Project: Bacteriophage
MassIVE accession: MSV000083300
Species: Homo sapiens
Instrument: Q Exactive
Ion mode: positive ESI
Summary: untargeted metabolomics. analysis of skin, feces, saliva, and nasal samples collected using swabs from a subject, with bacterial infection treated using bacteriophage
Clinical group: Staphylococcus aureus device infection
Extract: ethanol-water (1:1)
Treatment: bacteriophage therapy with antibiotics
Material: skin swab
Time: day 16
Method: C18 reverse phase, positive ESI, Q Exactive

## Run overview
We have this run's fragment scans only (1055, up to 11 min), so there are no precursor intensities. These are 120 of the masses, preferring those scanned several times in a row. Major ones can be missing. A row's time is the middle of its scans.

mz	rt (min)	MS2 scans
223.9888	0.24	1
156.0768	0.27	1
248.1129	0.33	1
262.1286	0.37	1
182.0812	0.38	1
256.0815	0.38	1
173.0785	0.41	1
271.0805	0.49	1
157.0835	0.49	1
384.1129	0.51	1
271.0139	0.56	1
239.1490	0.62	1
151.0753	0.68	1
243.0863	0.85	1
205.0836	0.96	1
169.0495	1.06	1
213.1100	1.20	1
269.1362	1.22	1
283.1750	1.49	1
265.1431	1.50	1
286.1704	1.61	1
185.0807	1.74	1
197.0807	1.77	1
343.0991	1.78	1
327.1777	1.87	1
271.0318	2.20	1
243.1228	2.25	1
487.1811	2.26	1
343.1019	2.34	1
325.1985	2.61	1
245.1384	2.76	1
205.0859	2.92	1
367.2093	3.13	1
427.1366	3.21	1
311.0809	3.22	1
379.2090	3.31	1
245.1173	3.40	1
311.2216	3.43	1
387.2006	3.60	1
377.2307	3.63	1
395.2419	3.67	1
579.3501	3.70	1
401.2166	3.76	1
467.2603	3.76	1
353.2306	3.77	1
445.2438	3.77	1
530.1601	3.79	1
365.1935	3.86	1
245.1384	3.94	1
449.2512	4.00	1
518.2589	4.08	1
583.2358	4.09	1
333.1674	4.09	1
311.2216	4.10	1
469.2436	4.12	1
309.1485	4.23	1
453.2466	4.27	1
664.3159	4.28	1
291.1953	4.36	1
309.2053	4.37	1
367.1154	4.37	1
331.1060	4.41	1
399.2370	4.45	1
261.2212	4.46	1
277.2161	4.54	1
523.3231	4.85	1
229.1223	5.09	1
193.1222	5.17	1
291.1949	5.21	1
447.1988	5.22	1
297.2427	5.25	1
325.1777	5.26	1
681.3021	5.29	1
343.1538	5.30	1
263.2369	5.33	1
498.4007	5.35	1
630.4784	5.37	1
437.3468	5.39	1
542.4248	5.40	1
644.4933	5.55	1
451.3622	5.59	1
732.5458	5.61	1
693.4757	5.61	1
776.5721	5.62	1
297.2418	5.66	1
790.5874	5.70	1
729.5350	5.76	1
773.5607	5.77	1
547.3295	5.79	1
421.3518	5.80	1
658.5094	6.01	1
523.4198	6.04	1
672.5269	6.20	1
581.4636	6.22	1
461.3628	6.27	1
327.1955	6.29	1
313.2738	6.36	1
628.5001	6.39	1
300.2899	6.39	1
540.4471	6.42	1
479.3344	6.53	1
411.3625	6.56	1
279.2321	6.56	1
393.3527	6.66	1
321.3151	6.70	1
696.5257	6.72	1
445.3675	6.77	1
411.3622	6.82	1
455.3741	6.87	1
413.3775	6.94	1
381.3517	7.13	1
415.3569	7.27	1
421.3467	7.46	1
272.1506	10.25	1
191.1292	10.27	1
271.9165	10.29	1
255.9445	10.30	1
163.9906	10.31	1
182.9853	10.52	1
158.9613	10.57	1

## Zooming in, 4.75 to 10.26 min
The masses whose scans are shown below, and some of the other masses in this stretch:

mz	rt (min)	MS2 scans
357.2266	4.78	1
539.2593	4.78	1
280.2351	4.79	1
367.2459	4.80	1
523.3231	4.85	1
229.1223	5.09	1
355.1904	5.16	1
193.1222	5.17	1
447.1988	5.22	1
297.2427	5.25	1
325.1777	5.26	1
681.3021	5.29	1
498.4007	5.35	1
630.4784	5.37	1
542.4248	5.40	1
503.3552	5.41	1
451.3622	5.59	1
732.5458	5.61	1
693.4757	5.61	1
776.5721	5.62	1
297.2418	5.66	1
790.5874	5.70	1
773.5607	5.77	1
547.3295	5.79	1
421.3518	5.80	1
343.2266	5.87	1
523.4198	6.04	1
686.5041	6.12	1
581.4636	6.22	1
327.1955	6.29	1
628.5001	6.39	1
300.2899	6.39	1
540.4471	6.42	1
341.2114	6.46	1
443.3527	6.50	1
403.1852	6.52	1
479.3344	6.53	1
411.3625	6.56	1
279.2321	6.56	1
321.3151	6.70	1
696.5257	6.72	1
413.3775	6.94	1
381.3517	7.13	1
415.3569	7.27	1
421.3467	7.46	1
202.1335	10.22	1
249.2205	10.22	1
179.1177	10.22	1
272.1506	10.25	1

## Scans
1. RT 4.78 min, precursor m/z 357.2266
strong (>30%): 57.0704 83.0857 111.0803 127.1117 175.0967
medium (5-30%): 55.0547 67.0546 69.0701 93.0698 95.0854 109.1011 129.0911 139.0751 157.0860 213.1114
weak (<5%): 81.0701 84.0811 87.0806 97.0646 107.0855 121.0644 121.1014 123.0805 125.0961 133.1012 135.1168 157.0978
Best ion formula, uncertain: C19H33O6+.
Peaks:
213.1114 C11H17O4+
175.0967 C8H15O4+
157.0860 C8H13O3+
139.0751 C8H11O2+
129.0911 C7H13O2+
127.1117 C8H15O+
111.0803 C7H11O+
109.1011 C8H13+
107.0855 C8H11+
95.0854 C7H11+
93.0698 C7H9+
83.0857 C6H11+
69.0701 C5H9+
67.0546 C5H7+
57.0704 C4H9+
55.0547 C4H7+

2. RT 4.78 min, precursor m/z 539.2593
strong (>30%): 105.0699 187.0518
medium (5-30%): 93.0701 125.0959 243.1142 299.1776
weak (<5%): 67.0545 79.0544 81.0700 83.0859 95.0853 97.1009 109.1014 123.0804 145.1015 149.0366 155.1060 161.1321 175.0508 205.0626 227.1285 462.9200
Small ions: 125.0959 C8H13O+, 105.0699 C8H9+, 93.0701 C7H9+.

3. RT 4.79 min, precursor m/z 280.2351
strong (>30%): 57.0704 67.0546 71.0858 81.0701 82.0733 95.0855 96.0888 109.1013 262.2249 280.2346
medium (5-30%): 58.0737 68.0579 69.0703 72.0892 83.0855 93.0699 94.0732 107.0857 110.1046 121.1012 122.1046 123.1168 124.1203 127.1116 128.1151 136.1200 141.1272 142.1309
Ion formula C18H31O2+; adduct and structure open. Likely class: Fatty Acyls. The selected precursor is its M+1 isotope peak.

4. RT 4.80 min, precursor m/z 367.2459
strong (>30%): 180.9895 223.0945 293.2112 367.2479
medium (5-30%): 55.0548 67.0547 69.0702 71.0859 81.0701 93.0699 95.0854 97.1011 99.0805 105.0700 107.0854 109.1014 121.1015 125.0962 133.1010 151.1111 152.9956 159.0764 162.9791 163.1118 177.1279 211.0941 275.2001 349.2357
Best ion formula, uncertain: C19H36NaO5+. Another ion of the same compound would help confirm this.
Peaks:
367.2479 C19H36NaO5+ (precursor)
349.2357 C19H34NaO4+ (H2O lost)
293.2112 C18H29O3+
275.2001 C18H27O2+
223.0945 C10H16NaO4+
211.0941 C9H16NaO4+
177.1279 C12H17O+
163.1118 C11H15O+
151.1111 C10H15O+
133.1010 C10H13+
125.0962 C8H13O+
121.1015 C9H13+
109.1014 C8H13+
107.0854 C8H11+
105.0700 C8H9+
99.0805 C6H11O+
97.1011 C7H13+
95.0854 C7H11+
93.0699 C7H9+
81.0701 C6H9+
71.0859 C5H11+
69.0702 C5H9+
67.0547 C5H7+
55.0548 C4H7+

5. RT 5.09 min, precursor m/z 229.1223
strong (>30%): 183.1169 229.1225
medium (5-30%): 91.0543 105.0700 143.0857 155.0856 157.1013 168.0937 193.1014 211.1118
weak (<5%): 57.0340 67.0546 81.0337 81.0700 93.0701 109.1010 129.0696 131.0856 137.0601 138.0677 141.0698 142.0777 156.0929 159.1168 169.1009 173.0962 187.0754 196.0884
Ion formula C15H17O2+; adduct and structure open.
Peaks:
229.1225 C15H17O2+ (precursor)
211.1118 C15H15O+ (H2O lost)
193.1014 C15H13+ (2 H2O lost)
187.0754 C12H11O2+ (C3H6 lost)
183.1169 C14H15+ (CH2O2 lost)
173.0962 C12H13O+ (C3H4O lost)
168.0937 C13H12+•
159.1168 C12H15+ (C3H2O2 lost)
157.1013 C12H13+ (C3H4O2 lost)
155.0856 C12H11+ (C3H6O2 lost)
143.0857 C11H11+ (C4H6O2 lost)
141.0698 C11H9+ (C4H8O2 lost)
137.0601 C8H9O2+ (C7H8 lost)
131.0856 C10H11+ (C5H6O2 lost)
129.0696 C10H9+
109.1010 C8H13+
105.0700 C8H9+
91.0543 C7H7+
81.0337 C5H5O+

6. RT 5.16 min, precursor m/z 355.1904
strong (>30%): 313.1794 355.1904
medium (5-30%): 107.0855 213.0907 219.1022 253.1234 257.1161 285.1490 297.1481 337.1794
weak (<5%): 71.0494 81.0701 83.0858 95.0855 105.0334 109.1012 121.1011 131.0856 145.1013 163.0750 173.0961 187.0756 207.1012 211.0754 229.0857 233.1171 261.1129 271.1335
Ion formula C22H27O4+; adduct and structure open.
Peaks:
355.1904 C22H27O4+ (precursor)
337.1794 C22H25O3+ (H2O lost)
313.1794 C20H25O3+ (C2H2O lost)
297.1481 C19H21O3+ (C3H6O lost)
285.1490 C18H21O3+ (C4H6O lost)
271.1335 C17H19O3+ (C5H8O lost)
261.1129 C15H17O4+ (C7H10 lost)
233.1171 C14H17O3+
229.0857 C14H13O3+
219.1022 C13H15O3+
213.0907 C14H13O2+
211.0754 C14H11O2+
207.1012 C12H15O3+
187.0756 C12H11O2+
173.0961 C12H13O+
163.0750 C10H11O2+
145.1013 C11H13+
131.0856 C10H11+
121.1011 C9H13+
109.1012 C8H13+
107.0855 C8H11+
105.0334 C7H5O+
95.0855 C7H11+
83.0858 C6H11+
81.0701 C6H9+
71.0494 C4H7O+

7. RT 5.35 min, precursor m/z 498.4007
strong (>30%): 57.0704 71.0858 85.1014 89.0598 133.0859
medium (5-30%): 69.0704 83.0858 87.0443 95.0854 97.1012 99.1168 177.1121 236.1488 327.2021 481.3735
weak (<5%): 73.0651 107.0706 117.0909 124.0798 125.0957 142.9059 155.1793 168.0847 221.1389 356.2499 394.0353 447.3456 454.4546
Tentatively CCCCCCCCCCCOCCOCCOCCOCCOCCOCCOCCO or a related isomer (C25H52O8, [M+NH4]+). Likely class: Organooxygen compounds.
Peaks:
481.3735 C25H53O8+ (NH3 lost)
327.2021 C14H31O8+
236.1488 C10H22NO5+
177.1121 C8H17O4+
133.0859 C6H13O3+
99.1168 C7H15+
97.1012 C7H13+
95.0854 C7H11+
89.0598 C4H9O2+
87.0443 C4H7O2+
85.1014 C6H13+
83.0858 C6H11+
73.0651 C4H9O+
71.0858 C5H11+
69.0704 C5H9+
57.0704 C4H9+

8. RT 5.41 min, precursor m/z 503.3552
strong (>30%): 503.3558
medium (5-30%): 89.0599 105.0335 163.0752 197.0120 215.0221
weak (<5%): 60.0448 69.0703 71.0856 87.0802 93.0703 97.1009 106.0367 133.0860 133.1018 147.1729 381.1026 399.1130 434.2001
Comes out with scan 7, and the two masses fit one molecule, C25H52O8, as [M+NH4]+ there and [M+Na]+ here. The ion is then C25H52NaO8+.
Peaks:
503.3558 C25H52NaO8+ (precursor)
163.0752 C10H11O2+
133.1018 C10H13+
133.0860 C6H13O3+
105.0335 C7H5O+
97.1009 C7H13+
93.0703 C7H9+
89.0599 C4H9O2+
87.0802 C5H11O+
71.0856 C5H11+
69.0703 C5H9+

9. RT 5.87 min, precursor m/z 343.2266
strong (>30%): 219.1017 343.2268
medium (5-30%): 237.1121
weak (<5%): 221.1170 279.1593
C22H32O4, seen as [M+H-H2O]+. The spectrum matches Cannabigerolic acid, CCCCCc1cc(O)c(CC=C(C)CCC=C(C)C)c(O)c1C(=O)O (MSI level 2). Belongs to Benzenoids > Benzene and substituted derivatives.
Peaks:
343.2268 C22H31O3+ (precursor)
221.1170 C13H17O3+
219.1017 C13H15O3+

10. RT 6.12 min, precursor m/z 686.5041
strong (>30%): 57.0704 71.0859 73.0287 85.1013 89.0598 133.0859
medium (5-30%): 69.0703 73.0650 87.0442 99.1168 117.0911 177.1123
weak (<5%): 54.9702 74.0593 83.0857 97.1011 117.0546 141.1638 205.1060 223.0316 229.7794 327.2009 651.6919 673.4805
Ion C34H72NO12+, likely [M+NH4]+ of C34H68O12; structure open. Likely class: Carboxylic acids and derivatives.
Candidates for C34H68O12 [M+NH4]+, with the chance of each:
CCCCCCCCCCCCCOCCOCCOCCOCCOCCOCCOCCOCCOCCOCCC(=O)O (0.17)
CCCCCCCCCCCCCOCCOCCOCCOCCOCCOCCOCCOCCOCCOCCOC=O (in silico) (0.12)
none of these (0.71)
Peaks:
177.1123 C8H17O4+
133.0859 C6H13O3+
117.0911 C6H13O2+
99.1168 C7H15+
97.1011 C7H13+
89.0598 C4H9O2+
87.0442 C4H7O2+
85.1013 C6H13+
73.0650 C4H9O+
73.0287 C3H5O2+
71.0859 C5H11+
69.0703 C5H9+
57.0704 C4H9+

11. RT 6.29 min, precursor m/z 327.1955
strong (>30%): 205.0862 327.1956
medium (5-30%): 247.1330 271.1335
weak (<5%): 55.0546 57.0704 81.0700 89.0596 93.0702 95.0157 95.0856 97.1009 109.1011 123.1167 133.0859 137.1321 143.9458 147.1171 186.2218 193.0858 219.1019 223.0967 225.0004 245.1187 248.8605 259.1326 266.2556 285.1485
Ion formula C21H27O3+; adduct and structure open.
Candidates for C21H28O4 [M+H-H2O]+, with the chance of each:
CCCCc1cc2c(c(O)c1C(=O)O)C1C=C(C)CCC1C(C)(C)O2 (0.18)
C=C(C)C1CCC(C)=CC1c1c(O)cc(CCCC)c(C(=O)O)c1O (in silico) (0.11)
C=C(C)C1CCC(C)=CC1c1c(O)cc(CCCCC(=O)O)cc1O (0.06)
CCCCc1cc(O)c2c(c1C(=O)O)OC(C)(C)C1CCC(C)=CC21 (0.03)
none of these (0.62)
Peaks:
327.1956 C21H27O3+ (precursor)
285.1485 C18H21O3+ (C3H6 lost)
271.1335 C17H19O3+ (C4H8 lost)
259.1326 C16H19O3+ (C5H8 lost)
247.1330 C15H19O3+ (C6H8 lost)
219.1019 C13H15O3+
205.0862 C12H13O3+
193.0858 C11H13O3+
147.1171 C11H15+
137.1321 C10H17+
123.1167 C9H15+
109.1011 C8H13+
97.1009 C7H13+
95.0856 C7H11+
93.0702 C7H9+
81.0700 C6H9+
57.0704 C4H9+
55.0546 C4H7+

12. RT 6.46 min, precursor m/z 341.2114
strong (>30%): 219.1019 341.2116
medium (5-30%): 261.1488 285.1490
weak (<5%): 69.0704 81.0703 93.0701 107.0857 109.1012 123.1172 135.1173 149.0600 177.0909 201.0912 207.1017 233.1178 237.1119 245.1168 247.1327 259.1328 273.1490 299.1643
Ion formula C22H29O3+; adduct and structure open. Likely class: Benzene and substituted derivatives.
Peaks:
341.2116 C22H29O3+ (precursor)
299.1643 C19H23O3+ (C3H6 lost)
285.1490 C18H21O3+ (C4H8 lost)
273.1490 C17H21O3+ (C5H8 lost)
261.1488 C16H21O3+ (C6H8 lost)
259.1328 C16H19O3+ (C6H10 lost)
247.1327 C15H19O3+ (C7H10 lost)
233.1178 C14H17O3+
219.1019 C13H15O3+
207.1017 C12H15O3+
135.1173 C10H15+
109.1012 C8H13+

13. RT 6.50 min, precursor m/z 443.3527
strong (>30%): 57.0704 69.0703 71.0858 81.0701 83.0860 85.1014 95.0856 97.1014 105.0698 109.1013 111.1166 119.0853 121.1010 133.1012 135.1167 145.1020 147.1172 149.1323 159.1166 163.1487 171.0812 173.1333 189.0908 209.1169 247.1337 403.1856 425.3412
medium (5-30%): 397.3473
Level 3: related to the [M+H-H2O]+ ion of 22R-hydroxycholesterol (LMST01010086), CC(C)CCC(O)C(C)C1CCC2C3CC=C4CC(O)CCC4(C)C3CCC12C, with +C2H2O2 (+58.0055 Da). Ion formula C29H47O3+. Treat the relationship as a lead only.
Peaks:
425.3412 C29H45O2+ (H2O lost)
209.1169 C12H17O3+
189.0908 C12H13O2+
173.1333 C13H17+
163.1487 C12H19+
159.1166 C12H15+
149.1323 C11H17+
147.1172 C11H15+
145.1020 C11H13+
135.1167 C10H15+
133.1012 C10H13+
121.1010 C9H13+
119.0853 C9H11+
111.1166 C8H15+
109.1013 C8H13+
105.0698 C8H9+
97.1014 C7H13+
95.0856 C7H11+
83.0860 C6H11+
81.0701 C6H9+
71.0858 C5H11+
69.0703 C5H9+
57.0704 C4H9+

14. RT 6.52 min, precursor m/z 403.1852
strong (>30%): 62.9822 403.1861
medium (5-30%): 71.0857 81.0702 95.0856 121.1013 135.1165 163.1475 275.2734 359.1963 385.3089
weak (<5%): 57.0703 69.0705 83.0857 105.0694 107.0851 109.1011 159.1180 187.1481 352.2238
Losses from the precursor: CO2 to 359.1963. Small ions: 135.1165 C10H15+, 121.1013 C9H13+, 109.1011 C8H13+, 107.0851 C8H11+, 105.0694 C8H9+, 95.0856 C7H11+, 83.0857 C6H11+, 81.0702 C6H9+, 71.0857 C5H11+, 57.0703 C4H9+.

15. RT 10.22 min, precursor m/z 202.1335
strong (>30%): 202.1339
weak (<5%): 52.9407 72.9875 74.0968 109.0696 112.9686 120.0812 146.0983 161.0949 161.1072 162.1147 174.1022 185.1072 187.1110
Best ion formula, uncertain: C12H16N3+.
Peaks:
202.1339 C12H16N3+ (precursor)
187.1110 C11H13N3+•
185.1072 C12H13N2+ (NH3 lost)
174.1022 C10H12N3+ (C2H4 lost)
162.1147 C10H14N2+•
161.1072 C10H13N2+ (C2H3N lost)
161.0949 C9H11N3+•
120.0812 C8H10N+ (C4H6N2 lost)
74.0968 C4H12N+

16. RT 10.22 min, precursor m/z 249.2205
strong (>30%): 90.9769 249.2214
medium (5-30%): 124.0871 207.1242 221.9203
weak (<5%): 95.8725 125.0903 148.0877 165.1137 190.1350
No annotation.

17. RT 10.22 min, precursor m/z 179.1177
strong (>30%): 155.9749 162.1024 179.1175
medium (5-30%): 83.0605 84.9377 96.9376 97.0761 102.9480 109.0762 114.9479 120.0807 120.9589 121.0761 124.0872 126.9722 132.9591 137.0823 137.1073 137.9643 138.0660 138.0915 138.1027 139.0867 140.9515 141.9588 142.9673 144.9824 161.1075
Best ion formula, uncertain: C10H15N2O+. The call may need more than this one scan.

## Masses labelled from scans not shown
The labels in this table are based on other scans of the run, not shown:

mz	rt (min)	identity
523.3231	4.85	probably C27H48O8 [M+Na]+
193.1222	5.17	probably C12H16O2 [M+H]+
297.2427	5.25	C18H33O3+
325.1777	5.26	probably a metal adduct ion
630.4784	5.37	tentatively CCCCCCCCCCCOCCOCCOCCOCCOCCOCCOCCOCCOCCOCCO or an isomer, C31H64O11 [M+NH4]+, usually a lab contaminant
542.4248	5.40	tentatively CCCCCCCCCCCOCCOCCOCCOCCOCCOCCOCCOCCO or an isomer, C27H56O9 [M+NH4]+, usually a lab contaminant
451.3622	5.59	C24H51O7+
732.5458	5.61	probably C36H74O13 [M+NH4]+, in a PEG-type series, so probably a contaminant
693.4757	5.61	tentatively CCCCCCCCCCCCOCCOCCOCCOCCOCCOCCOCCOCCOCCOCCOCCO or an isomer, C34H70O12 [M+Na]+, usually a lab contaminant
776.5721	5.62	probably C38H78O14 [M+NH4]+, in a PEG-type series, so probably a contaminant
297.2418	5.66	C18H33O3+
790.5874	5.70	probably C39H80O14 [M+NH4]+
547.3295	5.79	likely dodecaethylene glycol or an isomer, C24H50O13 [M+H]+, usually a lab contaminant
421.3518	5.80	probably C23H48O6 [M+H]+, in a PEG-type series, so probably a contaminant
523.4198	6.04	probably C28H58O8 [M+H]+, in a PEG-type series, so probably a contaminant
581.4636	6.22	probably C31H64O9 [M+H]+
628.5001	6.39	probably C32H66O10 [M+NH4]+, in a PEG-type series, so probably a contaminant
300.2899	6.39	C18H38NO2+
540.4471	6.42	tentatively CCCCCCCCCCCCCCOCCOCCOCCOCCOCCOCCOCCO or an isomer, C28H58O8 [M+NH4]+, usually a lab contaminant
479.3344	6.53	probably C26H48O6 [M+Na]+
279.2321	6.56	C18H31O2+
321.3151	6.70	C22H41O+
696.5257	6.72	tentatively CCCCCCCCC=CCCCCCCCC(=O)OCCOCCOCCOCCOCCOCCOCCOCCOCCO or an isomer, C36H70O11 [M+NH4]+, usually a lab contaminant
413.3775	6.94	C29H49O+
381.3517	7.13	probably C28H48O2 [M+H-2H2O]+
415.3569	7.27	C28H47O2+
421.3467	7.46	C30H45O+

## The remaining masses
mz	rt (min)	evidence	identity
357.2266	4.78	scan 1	tentatively C19H33O6+
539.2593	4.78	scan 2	no label
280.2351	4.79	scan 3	perhaps an isotope peak of C18H31O2+
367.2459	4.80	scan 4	tentatively C19H36NaO5+
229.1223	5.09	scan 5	C15H17O2+
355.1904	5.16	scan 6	C22H27O4+
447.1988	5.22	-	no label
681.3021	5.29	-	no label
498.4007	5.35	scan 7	tentatively CCCCCCCCCCCOCCOCCOCCOCCOCCOCCOCCO or an isomer, C25H52O8 [M+NH4]+, usually a lab contaminant
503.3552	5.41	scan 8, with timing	probably [M+Na]+ of the molecule that gives 498.4007 (tentatively CCCCCCCCCCCOCCOCCOCCOCCOCCOCCOCCO or an isomer), usually a lab contaminant
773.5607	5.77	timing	probably [M+H]+ of the molecule that gives 790.5874 (C39H80O14)
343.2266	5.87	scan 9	putatively Cannabigerolic acid, C22H32O4 [M+H-H2O]+
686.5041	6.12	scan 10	probably C34H68O12 [M+NH4]+
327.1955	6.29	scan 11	C21H27O3+
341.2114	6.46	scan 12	C22H29O3+
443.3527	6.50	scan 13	C29H47O3+
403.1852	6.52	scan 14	no label
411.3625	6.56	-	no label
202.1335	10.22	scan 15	tentatively C12H16N3+
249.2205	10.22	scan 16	no label
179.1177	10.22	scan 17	tentatively C10H15N2O+
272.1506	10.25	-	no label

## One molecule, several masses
- At 5.35 min, 2 masses probably come from one molecule, tentatively CCCCCCCCCCCOCCOCCOCCOCCOCCOCCOCCO or an isomer (C25H52O8), usually a lab contaminant: 498.4007 [M+NH4]+ and 503.3552 [M+Na]+.
- At 5.70 min, 2 masses probably come from one molecule, C39H80O14: 790.5874 [M+NH4]+ and 773.5607 [M+H]+.